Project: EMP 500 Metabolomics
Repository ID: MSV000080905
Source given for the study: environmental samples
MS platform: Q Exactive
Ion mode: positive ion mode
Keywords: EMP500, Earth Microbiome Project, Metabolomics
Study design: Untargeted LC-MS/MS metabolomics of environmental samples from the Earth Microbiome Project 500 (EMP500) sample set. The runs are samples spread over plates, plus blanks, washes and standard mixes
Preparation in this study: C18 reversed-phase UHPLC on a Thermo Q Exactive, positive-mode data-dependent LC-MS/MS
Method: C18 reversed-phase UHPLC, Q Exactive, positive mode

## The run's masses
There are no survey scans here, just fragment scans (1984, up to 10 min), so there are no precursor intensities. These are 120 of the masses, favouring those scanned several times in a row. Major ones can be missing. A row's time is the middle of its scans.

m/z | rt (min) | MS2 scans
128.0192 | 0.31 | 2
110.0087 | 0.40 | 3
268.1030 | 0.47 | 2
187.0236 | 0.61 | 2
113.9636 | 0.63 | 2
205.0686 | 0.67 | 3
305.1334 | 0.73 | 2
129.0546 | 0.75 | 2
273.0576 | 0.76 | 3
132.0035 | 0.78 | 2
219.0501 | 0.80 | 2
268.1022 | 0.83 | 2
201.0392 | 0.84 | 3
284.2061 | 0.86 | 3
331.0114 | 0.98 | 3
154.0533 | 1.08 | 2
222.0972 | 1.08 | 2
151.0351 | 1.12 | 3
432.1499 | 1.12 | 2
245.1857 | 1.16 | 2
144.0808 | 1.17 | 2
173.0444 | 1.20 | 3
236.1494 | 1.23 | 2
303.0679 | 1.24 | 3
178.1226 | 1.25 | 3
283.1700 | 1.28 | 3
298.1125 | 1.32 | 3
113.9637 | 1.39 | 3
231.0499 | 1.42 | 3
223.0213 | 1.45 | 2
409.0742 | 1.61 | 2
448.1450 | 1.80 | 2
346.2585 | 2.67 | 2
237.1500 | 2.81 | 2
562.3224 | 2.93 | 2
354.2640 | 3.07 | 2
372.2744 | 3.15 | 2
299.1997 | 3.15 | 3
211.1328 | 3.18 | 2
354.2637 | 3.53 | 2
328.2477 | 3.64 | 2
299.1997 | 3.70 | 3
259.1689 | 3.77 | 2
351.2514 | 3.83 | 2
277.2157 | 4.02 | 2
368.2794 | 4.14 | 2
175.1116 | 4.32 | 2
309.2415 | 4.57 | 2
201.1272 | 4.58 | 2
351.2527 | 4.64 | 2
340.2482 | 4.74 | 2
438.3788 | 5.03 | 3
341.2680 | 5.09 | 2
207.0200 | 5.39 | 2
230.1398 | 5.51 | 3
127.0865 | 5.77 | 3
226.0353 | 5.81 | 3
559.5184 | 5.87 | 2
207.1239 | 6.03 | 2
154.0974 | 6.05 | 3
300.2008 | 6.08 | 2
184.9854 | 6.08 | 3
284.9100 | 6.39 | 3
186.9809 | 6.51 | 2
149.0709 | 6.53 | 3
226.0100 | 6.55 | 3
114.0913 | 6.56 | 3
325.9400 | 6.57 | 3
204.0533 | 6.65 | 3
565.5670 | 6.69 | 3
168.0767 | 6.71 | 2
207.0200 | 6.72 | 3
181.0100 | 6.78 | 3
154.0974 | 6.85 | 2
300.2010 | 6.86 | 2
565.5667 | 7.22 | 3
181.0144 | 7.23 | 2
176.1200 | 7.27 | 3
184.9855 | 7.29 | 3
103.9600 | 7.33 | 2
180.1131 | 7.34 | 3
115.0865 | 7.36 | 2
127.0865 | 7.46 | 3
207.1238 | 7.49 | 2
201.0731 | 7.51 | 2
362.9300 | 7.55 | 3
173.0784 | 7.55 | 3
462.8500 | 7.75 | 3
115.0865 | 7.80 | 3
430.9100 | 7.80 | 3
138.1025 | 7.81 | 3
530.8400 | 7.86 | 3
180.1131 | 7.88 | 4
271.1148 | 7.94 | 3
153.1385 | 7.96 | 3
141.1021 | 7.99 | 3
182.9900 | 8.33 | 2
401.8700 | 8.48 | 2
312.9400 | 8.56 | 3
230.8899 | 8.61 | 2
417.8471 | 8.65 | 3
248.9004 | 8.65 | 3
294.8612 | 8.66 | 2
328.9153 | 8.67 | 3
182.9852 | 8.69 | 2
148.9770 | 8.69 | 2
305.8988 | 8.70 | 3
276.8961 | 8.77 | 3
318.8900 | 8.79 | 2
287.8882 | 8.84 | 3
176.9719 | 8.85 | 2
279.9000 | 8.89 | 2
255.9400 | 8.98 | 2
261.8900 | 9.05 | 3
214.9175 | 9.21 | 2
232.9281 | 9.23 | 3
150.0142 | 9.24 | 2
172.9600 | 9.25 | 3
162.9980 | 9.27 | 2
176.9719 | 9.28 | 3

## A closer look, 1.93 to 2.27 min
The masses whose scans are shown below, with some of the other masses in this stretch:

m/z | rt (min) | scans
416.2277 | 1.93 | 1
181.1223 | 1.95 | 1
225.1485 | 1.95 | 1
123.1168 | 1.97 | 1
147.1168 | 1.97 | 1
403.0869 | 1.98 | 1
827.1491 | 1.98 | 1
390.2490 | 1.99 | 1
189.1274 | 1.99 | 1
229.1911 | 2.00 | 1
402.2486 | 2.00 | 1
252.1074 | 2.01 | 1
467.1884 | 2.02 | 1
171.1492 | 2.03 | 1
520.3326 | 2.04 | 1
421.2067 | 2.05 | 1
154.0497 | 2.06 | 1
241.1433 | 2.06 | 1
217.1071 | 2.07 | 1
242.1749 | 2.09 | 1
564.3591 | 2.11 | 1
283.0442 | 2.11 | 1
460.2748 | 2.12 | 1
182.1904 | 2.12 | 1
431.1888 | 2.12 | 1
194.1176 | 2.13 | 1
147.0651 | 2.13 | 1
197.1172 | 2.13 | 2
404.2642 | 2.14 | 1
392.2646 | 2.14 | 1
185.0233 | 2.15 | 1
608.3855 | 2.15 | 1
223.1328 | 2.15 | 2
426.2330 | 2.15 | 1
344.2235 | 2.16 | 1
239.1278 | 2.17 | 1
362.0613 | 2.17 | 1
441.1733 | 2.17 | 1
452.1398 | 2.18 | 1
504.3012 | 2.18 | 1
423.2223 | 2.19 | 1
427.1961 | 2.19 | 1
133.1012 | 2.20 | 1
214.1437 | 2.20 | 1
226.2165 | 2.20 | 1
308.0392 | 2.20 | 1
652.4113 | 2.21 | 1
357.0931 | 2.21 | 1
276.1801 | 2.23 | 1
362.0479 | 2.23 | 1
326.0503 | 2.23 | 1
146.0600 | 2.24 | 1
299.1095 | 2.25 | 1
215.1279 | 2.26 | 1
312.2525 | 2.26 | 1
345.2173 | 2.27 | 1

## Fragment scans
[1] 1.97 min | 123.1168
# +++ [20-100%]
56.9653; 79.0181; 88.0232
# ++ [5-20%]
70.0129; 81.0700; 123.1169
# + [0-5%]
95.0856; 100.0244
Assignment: Ion formula probably C9H15+. Much of the strong signal is not assigned to this ion.

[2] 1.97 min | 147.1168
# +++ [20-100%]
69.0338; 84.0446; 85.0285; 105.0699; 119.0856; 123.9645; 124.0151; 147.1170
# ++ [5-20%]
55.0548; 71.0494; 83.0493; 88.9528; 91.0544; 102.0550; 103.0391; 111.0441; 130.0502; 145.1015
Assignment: Composition C11H15+; not identified further. Possibly formed in the source.

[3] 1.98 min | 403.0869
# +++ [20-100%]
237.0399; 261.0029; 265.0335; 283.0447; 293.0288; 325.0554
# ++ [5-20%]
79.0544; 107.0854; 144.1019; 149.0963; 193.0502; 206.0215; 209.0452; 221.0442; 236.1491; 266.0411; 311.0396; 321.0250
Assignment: Small ions: 149.0963 C10H13O+, 107.0854 C8H11+, 79.0544 C6H7+.

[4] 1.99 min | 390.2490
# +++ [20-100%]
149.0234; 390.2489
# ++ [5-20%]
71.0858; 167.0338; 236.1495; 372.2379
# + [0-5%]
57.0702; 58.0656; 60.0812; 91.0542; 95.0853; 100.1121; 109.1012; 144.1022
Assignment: Losses from the precursor: H2O to 372.2379. Small ions: 144.1022 C7H14NO2+, 95.0853 C7H11+, 71.0858 C5H11+, 57.0702 C4H9+.

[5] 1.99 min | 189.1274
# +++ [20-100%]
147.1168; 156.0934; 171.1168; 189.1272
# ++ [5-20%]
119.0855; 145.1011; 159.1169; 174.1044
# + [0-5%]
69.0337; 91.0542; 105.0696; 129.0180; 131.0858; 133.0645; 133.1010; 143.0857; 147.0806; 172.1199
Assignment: Composition C13H17O+; not identified further. Confidence 1.00.
Peaks:
- m/z 69.0337 C4H5O+
- m/z 105.0696 C8H9+ (C5H8O lost)
- m/z 119.0855 C9H11+ (C4H6O lost)
- m/z 131.0858 C10H11+ (C3H6O lost)
- m/z 133.0645 C9H9O+ (C4H8 lost)
- m/z 133.1010 C10H13+ (C3H4O lost)
- m/z 143.0857 C11H11+ (C2H6O lost)
- m/z 145.1011 C11H13+ (C2H4O lost)
- m/z 147.0806 C10H11O+ (C3H6 lost)
- m/z 147.1168 C11H15+ (C2H2O lost)
- m/z 156.0934 C12H12+•
- m/z 159.1169 C12H15+ (CH2O lost)
- m/z 171.1168 C13H15+ (H2O lost)
- m/z 189.1272 C13H17O+ precursor

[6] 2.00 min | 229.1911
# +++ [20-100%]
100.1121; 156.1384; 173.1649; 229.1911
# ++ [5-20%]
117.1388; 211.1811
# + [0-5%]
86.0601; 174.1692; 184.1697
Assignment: [M+H]+ of C12H24N2O2, probably N-[6-(propanoylamino)hexyl]propanamide, CCC(=O)NCCCCCCNC(=O)CC. Confidence 0.74. Likely class: Carboxylic acids and derivatives.
Ranked candidates for C12H24N2O2 [M+H]+:
- 74% N-[6-(propanoylamino)hexyl]propanamide, CCC(=O)NCCCCCCNC(=O)CC
- 26% something else
Peaks:
- m/z 86.0601 C4H8NO+
- m/z 100.1121 C6H14N+
- m/z 117.1388 C6H17N2+
- m/z 156.1384 C9H18NO+ (C3H7NO lost)
- m/z 173.1649 C9H21N2O+ (C3H4O lost)
- m/z 184.1697 C11H22NO+ (CH3NO lost)
- m/z 211.1811 C12H23N2O+ (H2O lost)
- m/z 229.1911 C12H25N2O2+ precursor

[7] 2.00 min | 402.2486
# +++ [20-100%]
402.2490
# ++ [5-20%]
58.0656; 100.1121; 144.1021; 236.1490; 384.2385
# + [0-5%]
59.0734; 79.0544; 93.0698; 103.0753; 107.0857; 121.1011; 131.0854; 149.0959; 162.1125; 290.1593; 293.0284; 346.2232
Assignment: Ion formula probably C20H36NO7+. Confidence 0.70.
Peaks:
- m/z 58.0656 C3H8N+
- m/z 79.0544 C6H7+
- m/z 93.0698 C7H9+
- m/z 100.1121 C6H14N+
- m/z 103.0753 C5H11O2+
- m/z 107.0857 C8H11+
- m/z 121.1011 C9H13+
- m/z 131.0854 C10H11+
- m/z 144.1021 C7H14NO2+
- m/z 149.0959 C10H13O+
- m/z 162.1125 C7H16NO3+
- m/z 236.1490 C10H22NO5+
- m/z 290.1593 C13H24NO6+
- m/z 346.2232 C17H32NO6+ (C3H4O lost)
- m/z 384.2385 C20H34NO6+ (H2O lost)
- m/z 402.2490 C20H36NO7+ precursor

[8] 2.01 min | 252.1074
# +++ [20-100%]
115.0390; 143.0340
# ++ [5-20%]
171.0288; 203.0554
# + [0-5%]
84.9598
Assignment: Likely formula C9H14O7 ([M+NH4]+, ion C9H18NO7+). Confidence 1.00.
Ranked candidates for C9H14O7 [M+NH4]+:
- 18% Trimethyl citrate, COC(=O)CC(O)(CC(=O)OC)C(=O)OC
- 12% COC(=O)CC(OC)(C(=O)OC)C(=O)OC (in silico)
- 5% trimethyl 2-methoxyethane-1,1,2-tricarboxylate, COC(=O)C(OC)C(C(=O)OC)C(=O)OC
- 4% 3-hydroxy-6-methoxy-3-methoxycarbonyl-6-oxohexanoic acid, COC(=O)CCC(O)(CC(=O)O)C(=O)OC
- 61% something else
Peaks:
- m/z 115.0390 C5H7O3+
- m/z 143.0340 C6H7O4+
- m/z 171.0288 C7H7O5+
- m/z 203.0554 C8H11O6+

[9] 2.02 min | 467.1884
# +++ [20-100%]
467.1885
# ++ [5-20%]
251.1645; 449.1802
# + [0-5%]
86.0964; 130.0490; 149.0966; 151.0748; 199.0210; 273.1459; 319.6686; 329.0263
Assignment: Losses from the precursor: H2O to 449.1802. Small ions: 149.0966 C10H13O+, 130.0490 C5H8NO3+, 86.0964 C5H12N+.

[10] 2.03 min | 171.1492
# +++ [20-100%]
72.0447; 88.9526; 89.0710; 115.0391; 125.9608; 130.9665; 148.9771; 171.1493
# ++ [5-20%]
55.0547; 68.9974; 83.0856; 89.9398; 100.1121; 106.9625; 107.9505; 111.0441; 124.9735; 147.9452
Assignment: Likely formula C9H18N2O ([M+H]+, ion C9H19N2O+). Much of the strong signal is not assigned to this ion.

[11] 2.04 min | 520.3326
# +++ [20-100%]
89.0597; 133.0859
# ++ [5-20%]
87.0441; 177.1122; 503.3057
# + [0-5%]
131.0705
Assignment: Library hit: undecaethylene glycol; C22H46O12; [M+NH4]+; O(CCOCCOCCO)CCOCCOCCOCCOCCOCCOCCOCCO.
Peaks:
- m/z 87.0441 C4H7O2+
- m/z 89.0597 C4H9O2+
- m/z 131.0705 C6H11O3+
- m/z 133.0859 C6H13O3+
- m/z 177.1122 C8H17O4+
- m/z 503.3057 C22H47O12+ (NH3 lost)

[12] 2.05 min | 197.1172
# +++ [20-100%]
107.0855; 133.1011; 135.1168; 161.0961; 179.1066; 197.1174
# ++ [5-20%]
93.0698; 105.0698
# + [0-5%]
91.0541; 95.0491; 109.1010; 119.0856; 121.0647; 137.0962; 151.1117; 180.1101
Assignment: Level 2: Loliolide | C11H16O3 | [M+H]+ | CC1(C)CC(O)CC2(C)OC(=O)C=C12.
Peaks:
- m/z 91.0541 C7H7+
- m/z 93.0698 C7H9+
- m/z 95.0491 C6H7O+
- m/z 105.0698 C8H9+ (C3H8O3 lost)
- m/z 107.0855 C8H11+ (C3H6O3 lost)
- m/z 109.1010 C8H13+ (C3H4O3 lost)
- m/z 119.0856 C9H11+ (C2H6O3 lost)
- m/z 121.0647 C8H9O+ (C3H8O2 lost)
- m/z 133.1011 C10H13+ (CH2O2 + H2O lost)
- m/z 135.1168 C10H15+ (CH2O3 lost)
- m/z 137.0962 C9H13O+ (C2H4O2 lost)
- m/z 151.1117 C10H15O+ (CH2O2 lost)
- m/z 161.0961 C11H13O+ (2 H2O lost)
- m/z 179.1066 C11H15O2+ (H2O lost)
- m/z 197.1174 C11H17O3+ precursor

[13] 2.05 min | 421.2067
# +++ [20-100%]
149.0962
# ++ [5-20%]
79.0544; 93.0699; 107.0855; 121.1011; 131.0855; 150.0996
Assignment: Tentative formulas, best first: C19H33O10+ 0.89; C20H29N4O6+ 0.09. The first would be C19H32O10 as [M+H]+. Assuming C19H33O10+: peaks explained: 149.0962 C10H13O+, 131.0855 C10H11+, 121.1011 C9H13+, 107.0855 C8H11+, 93.0699 C7H9+, 79.0544 C6H7+.

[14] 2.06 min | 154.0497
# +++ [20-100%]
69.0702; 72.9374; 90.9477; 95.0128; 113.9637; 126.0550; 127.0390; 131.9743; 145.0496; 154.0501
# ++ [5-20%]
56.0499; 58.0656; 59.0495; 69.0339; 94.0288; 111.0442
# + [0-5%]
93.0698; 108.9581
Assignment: Ion formula probably C7H8NO3+. Much of the strong signal is not assigned to this ion.

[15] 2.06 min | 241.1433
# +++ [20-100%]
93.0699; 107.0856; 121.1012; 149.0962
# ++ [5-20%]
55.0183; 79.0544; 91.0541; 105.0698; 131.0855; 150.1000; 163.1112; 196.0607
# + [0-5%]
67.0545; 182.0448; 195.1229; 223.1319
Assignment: A weak lead: MG 10:3, C13H20O4, [M+H]+. Confidence 0.57.
Peaks:
- m/z 55.0183 C3H3O+
- m/z 79.0544 C6H7+
- m/z 91.0541 C7H7+
- m/z 93.0699 C7H9+
- m/z 105.0698 C8H9+
- m/z 107.0856 C8H11+
- m/z 121.1012 C9H13+
- m/z 131.0855 C10H11+
- m/z 149.0962 C10H13O+ (C3H8O3 lost)
- m/z 163.1112 C11H15O+ (C2H6O3 lost)

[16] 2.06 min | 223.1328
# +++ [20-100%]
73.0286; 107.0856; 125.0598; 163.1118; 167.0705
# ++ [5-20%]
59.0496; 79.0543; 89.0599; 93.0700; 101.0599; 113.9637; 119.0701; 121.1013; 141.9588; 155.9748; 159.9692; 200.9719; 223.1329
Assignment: Likely formula C13H18O3 ([M+H]+, ion C13H19O3+). Confidence 0.75.
Peaks:
- m/z 59.0496 C3H7O+
- m/z 73.0286 C3H5O2+
- m/z 79.0543 C6H7+
- m/z 93.0700 C7H9+
- m/z 101.0599 C5H9O2+
- m/z 107.0856 C8H11+
- m/z 119.0701 C5H11O3+
- m/z 121.1013 C9H13+
- m/z 125.0598 C7H9O2+ (C6H10O lost)
- m/z 163.1118 C11H15O+ (C2H4O2 lost)
- m/z 167.0705 C9H11O3+ (C4H8 lost)
- m/z 223.1329 C13H19O3+ precursor

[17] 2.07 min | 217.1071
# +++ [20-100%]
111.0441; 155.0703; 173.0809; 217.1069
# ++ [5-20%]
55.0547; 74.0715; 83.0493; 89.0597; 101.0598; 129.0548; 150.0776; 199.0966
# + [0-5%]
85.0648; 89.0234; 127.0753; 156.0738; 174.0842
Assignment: Composition C10H17O5+; not identified further. Confidence 0.99.
Peaks:
- m/z 55.0547 C4H7+
- m/z 83.0493 C5H7O+
- m/z 89.0597 C4H9O2+
- m/z 101.0598 C5H9O2+
- m/z 111.0441 C6H7O2+
- m/z 129.0548 C6H9O3+ (C4H8O2 lost)
- m/z 155.0703 C8H11O3+ (C2H6O2 lost)
- m/z 173.0809 C8H13O4+ (C2H4O lost)
- m/z 199.0966 C10H15O4+ (H2O lost)
- m/z 217.1069 C10H17O5+ precursor

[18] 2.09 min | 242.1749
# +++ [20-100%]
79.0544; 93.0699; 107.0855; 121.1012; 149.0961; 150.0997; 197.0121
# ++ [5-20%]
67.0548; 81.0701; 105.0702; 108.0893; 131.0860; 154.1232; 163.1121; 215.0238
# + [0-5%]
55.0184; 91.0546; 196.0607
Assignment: Likely formula C13H20O3 ([M+NH4]+, ion C13H24NO3+). Confidence 0.94.
Peaks:
- m/z 55.0184 C3H3O+
- m/z 67.0548 C5H7+
- m/z 79.0544 C6H7+
- m/z 81.0701 C6H9+
- m/z 91.0546 C7H7+
- m/z 93.0699 C7H9+
- m/z 105.0702 C8H9+
- m/z 107.0855 C8H11+
- m/z 121.1012 C9H13+
- m/z 131.0860 C10H11+
- m/z 149.0961 C10H13O+
- m/z 154.1232 C9H16NO+ (C4H8O2 lost)
- m/z 163.1121 C11H15O+

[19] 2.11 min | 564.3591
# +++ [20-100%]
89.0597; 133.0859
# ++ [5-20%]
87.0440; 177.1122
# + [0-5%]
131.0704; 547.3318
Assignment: dodecaethylene glycol, C24H50O13, [M+NH4]+, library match (level 2). SMILES OCCOCCOCCOCCOCCOCCOCCOCCOCCOCCOCCOCCO.
Peaks:
- m/z 87.0440 C4H7O2+
- m/z 89.0597 C4H9O2+
- m/z 131.0704 C6H11O3+
- m/z 133.0859 C6H13O3+
- m/z 177.1122 C8H17O4+
- m/z 547.3318 C24H51O13+ (NH3 lost)

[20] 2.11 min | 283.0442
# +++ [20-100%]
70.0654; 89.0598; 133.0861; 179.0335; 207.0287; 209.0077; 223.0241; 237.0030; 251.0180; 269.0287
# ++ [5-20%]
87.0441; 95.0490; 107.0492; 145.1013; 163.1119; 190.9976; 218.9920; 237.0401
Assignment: Level 4: C12H11O8+.
Peaks:
- m/z 87.0441 C4H7O2+
- m/z 95.0490 C6H7O+
- m/z 107.0492 C7H7O+
- m/z 179.0335 C9H7O4+
- m/z 207.0287 C10H7O5+ (C2H4O3 lost)
- m/z 209.0077 C9H5O6+ (C3H6O2 lost)
- m/z 223.0241 C10H7O6+ (C2H4O2 lost)
- m/z 237.0401 C11H9O6+ (CH2O2 lost)
- m/z 251.0180 C11H7O7+ (CH4O lost)
- m/z 269.0287 C11H9O8+ (CH2 lost)

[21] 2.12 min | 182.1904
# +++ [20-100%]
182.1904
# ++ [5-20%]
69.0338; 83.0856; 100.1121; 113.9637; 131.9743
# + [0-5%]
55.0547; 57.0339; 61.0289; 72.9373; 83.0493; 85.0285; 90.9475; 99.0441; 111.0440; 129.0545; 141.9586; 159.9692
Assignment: Ion formula probably C12H24N+.

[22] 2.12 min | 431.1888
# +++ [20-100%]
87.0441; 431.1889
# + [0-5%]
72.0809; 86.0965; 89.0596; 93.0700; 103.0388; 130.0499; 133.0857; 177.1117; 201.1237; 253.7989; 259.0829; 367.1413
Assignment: Likely formula C9H16O5 ([2M+Na]+, ion C18H32NaO10+). This ion alone may not settle the call. Confidence 0.77.
Peaks:
- m/z 87.0441 C4H7O2+
- m/z 89.0596 C4H9O2+
- m/z 93.0700 C7H9+
- m/z 103.0388 C4H7O3+
- m/z 133.0857 C6H13O3+
- m/z 177.1117 C8H17O4+
- m/z 431.1889 C18H32NaO10+ precursor

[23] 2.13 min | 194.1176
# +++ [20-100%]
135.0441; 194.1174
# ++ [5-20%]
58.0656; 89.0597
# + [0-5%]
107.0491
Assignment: Likely formula C11H16NO2 ([M]+, ion C11H16NO2+). Confidence 0.88.
Ranked candidates for C11H16NO2 [M]+:
- 57% (4-carboxyphenyl)methyl-trimethylazanium, C[N+](C)(C)Cc1ccc(C(=O)O)cc1
- 6% (3-carboxyphenyl)methyl-trimethylazanium, C[N+](C)(C)Cc1cccc(C(=O)O)c1
- 37% something else
Peaks:
- m/z 58.0656 C3H8N+
- m/z 107.0491 C7H7O+ (C4H9NO lost)
- m/z 135.0441 C8H7O2+ (C3H9N lost)
- m/z 194.1174 C11H16NO2+ precursor

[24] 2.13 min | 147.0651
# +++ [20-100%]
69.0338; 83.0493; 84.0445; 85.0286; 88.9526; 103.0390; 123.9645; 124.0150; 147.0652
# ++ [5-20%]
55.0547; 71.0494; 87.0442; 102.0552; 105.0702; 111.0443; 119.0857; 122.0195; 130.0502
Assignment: Composition C6H11O4+; not identified further.

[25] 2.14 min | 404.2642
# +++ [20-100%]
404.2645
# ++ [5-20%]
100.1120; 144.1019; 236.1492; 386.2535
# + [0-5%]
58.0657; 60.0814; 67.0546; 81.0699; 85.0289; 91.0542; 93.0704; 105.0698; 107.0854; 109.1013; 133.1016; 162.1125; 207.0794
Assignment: C20H38NO7+ fits the precursor's mass; [M+H]+ of C20H37NO7. Structure not assigned.
Peaks:
- m/z 58.0657 C3H8N+
- m/z 60.0814 C3H10N+
- m/z 67.0546 C5H7+
- m/z 81.0699 C6H9+
- m/z 85.0289 C4H5O2+
- m/z 91.0542 C7H7+
- m/z 93.0704 C7H9+
- m/z 100.1120 C6H14N+
- m/z 105.0698 C8H9+
- m/z 107.0854 C8H11+
- m/z 109.1013 C8H13+
- m/z 133.1016 C10H13+
- m/z 144.1019 C7H14NO2+
- m/z 162.1125 C7H16NO3+
- m/z 207.0794 C15H11O+
- m/z 236.1492 C10H22NO5+
- m/z 386.2535 C20H36NO6+ (H2O lost)
- m/z 404.2645 C20H38NO7+ precursor

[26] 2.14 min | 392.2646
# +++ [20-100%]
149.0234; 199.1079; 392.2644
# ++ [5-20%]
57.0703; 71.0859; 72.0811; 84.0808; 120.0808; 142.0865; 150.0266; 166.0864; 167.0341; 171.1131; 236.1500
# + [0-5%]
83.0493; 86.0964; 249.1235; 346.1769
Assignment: Small ions: 142.0865 C7H12NO2+, 120.0808 C8H10N+, 84.0808 C5H10N+, 72.0811 C4H10N+, 71.0859 C5H11+, 57.0703 C4H9+.

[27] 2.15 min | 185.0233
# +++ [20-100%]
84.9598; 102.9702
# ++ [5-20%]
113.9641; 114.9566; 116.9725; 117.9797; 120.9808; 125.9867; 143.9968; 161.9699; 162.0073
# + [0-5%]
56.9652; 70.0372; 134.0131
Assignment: Likely calcium adduct ion: CaC5H9N2O3+. Confidence 0.93.

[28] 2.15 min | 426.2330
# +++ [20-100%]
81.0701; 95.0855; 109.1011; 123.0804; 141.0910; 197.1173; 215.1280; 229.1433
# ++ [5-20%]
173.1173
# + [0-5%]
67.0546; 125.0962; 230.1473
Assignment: Comes out with scan 22, and the two masses fit one molecule, C9H16O5, as [2M+Na]+ there and [2M+NH4]+ here. Going by this scan only: Tentative formulas, best first: C18H36NO10+ 0.88. The first would be C18H32O10 as [M+NH4]+. Assuming C18H36NO10+: assigned product ions: 229.1433 C12H21O4+, 215.1280 C11H19O4+, 197.1173 C11H17O3+, 173.1173 C9H17O3+, 141.0910 C8H13O2+, 123.0804 C8H11O+, 109.1011 C8H13+, 95.0855 C7H11+, 81.0701 C6H9+, 67.0546 C5H7+.

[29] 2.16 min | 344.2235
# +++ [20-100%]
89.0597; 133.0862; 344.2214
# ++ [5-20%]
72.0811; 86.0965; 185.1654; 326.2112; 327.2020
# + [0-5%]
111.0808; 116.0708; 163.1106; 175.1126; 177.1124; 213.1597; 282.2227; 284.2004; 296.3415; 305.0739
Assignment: Ion formula probably C21H30NO3+. Confidence 0.62.
Peaks:
- m/z 72.0811 C4H10N+
- m/z 86.0965 C5H12N+
- m/z 111.0808 C7H11O+
- m/z 116.0708 C5H10NO2+
- m/z 175.1126 C12H15O+
- m/z 282.2227 C20H28N+ (CH2O3 lost)
- m/z 284.2004 C19H26NO+ (C2H4O2 lost)
- m/z 326.2112 C21H28NO2+ (H2O lost)
- m/z 344.2214 C21H30NO3+ precursor

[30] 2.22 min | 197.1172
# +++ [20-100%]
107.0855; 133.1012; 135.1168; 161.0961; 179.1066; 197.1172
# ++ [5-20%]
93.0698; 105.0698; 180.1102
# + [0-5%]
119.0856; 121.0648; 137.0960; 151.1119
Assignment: Level 2: Loliolide | C11H16O3 | [M+H]+ | C1(C)(C)CC(O)CC2(C)OC(=O)C=C12.
Peaks:
- m/z 93.0698 C7H9+
- m/z 105.0698 C8H9+ (C3H8O3 lost)
- m/z 107.0855 C8H11+ (C3H6O3 lost)
- m/z 119.0856 C9H11+ (C2H6O3 lost)
- m/z 121.0648 C8H9O+ (C3H8O2 lost)
- m/z 133.1012 C10H13+ (CH2O2 + H2O lost)
- m/z 135.1168 C10H15+ (CH2O3 lost)
- m/z 137.0960 C9H13O+ (C2H4O2 lost)
- m/z 151.1119 C10H15O+ (CH2O2 lost)
- m/z 161.0961 C11H13O+ (2 H2O lost)
- m/z 179.1066 C11H15O2+ (H2O lost)
- m/z 197.1172 C11H17O3+ precursor

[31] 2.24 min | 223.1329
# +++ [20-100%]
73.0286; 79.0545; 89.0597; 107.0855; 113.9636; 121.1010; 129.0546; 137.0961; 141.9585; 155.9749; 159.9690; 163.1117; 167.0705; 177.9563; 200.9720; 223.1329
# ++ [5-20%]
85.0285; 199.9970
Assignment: Composition C13H19O3+; not identified further. Confidence 0.99.
Peaks:
- m/z 73.0286 C3H5O2+
- m/z 79.0545 C6H7+
- m/z 85.0285 C4H5O2+
- m/z 107.0855 C8H11+
- m/z 121.1010 C9H13+
- m/z 129.0546 C6H9O3+ (C7H10 lost)
- m/z 137.0961 C9H13O+ (C4H6O2 lost)
- m/z 163.1117 C11H15O+ (C2H4O2 lost)
- m/z 167.0705 C9H11O3+ (C4H8 lost)
- m/z 223.1329 C13H19O3+ precursor

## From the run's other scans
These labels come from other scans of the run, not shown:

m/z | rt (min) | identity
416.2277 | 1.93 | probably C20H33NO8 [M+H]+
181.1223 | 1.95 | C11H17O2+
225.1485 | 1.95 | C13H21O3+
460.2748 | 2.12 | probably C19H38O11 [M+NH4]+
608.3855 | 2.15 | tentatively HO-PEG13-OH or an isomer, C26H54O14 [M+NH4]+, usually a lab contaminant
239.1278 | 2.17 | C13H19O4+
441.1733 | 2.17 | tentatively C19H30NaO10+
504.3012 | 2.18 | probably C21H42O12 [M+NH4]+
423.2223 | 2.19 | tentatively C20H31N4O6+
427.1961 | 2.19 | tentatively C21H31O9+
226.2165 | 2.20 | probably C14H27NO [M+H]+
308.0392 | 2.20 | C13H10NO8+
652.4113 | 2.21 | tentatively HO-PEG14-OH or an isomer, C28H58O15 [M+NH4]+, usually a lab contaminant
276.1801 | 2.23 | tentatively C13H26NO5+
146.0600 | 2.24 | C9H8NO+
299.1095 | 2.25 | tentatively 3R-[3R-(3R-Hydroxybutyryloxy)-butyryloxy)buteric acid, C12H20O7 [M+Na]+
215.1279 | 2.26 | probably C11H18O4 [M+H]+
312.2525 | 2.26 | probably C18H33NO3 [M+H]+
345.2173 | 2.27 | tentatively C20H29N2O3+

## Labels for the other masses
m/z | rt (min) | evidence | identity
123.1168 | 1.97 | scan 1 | tentatively C9H15+ (the spectrum may be mixed)
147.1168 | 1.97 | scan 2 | probably C11H15+
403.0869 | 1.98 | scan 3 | no label
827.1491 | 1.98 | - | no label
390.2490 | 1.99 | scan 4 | no label
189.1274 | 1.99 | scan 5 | C13H17O+
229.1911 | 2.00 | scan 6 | likely N-[6-(propanoylamino)hexyl]propanamide, C12H24N2O2 [M+H]+
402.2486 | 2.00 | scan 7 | tentatively C20H36NO7+
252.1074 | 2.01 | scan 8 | probably C9H14O7 [M+NH4]+
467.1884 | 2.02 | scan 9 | no label
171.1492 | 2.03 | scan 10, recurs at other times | probably C9H18N2O [M+H]+ (the spectrum may be mixed) (perhaps background, or a peak's tail)
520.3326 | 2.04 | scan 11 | putatively undecaethylene glycol, C22H46O12 [M+NH4]+, usually a lab contaminant
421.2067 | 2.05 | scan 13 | no label
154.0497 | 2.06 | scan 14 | tentatively C7H8NO3+ (the spectrum may be mixed)
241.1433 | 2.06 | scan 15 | tentatively MG 10:3, C13H20O4 [M+H]+
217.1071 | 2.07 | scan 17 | C10H17O5+
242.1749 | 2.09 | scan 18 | probably C13H20O3 [M+NH4]+
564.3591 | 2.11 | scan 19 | putatively dodecaethylene glycol, C24H50O13 [M+NH4]+, usually a lab contaminant
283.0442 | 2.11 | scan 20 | C12H11O8+
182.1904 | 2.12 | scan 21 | tentatively C12H24N+
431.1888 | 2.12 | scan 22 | probably C9H16O5 [2M+Na]+
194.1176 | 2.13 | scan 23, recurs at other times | probably C11H16NO2 [M]+ (perhaps background, or a peak's tail)
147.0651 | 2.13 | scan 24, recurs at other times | probably C6H11O4+ (perhaps background, or a peak's tail)
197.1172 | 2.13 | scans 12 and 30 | putatively Loliolide, C11H16O3 [M+H]+
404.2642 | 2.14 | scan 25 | probably C20H37NO7 [M+H]+
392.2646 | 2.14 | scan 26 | no label
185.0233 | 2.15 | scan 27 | probably a calcium adduct ion
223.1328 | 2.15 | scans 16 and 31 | probably C13H18O3 [M+H]+
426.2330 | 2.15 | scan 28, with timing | probably [2M+NH4]+ of the molecule that gives 431.1888 (C9H16O5)
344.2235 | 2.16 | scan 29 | tentatively C21H30NO3+
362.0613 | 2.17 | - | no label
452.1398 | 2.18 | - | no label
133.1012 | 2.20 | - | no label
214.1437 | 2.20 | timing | probably [M+NH4]+ of the molecule that gives 197.1172 (putatively Loliolide)
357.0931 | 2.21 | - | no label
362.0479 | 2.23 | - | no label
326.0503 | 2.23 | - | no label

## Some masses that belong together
- At 2.12 min, 2 masses probably come from one molecule, C9H16O5: 431.1888 [2M+Na]+ and 426.2330 [2M+NH4]+.
- At 2.13 min, 2 masses probably come from one molecule, putatively Loliolide (C11H16O3): 197.1172 [M+H]+ and 214.1437 [M+NH4]+.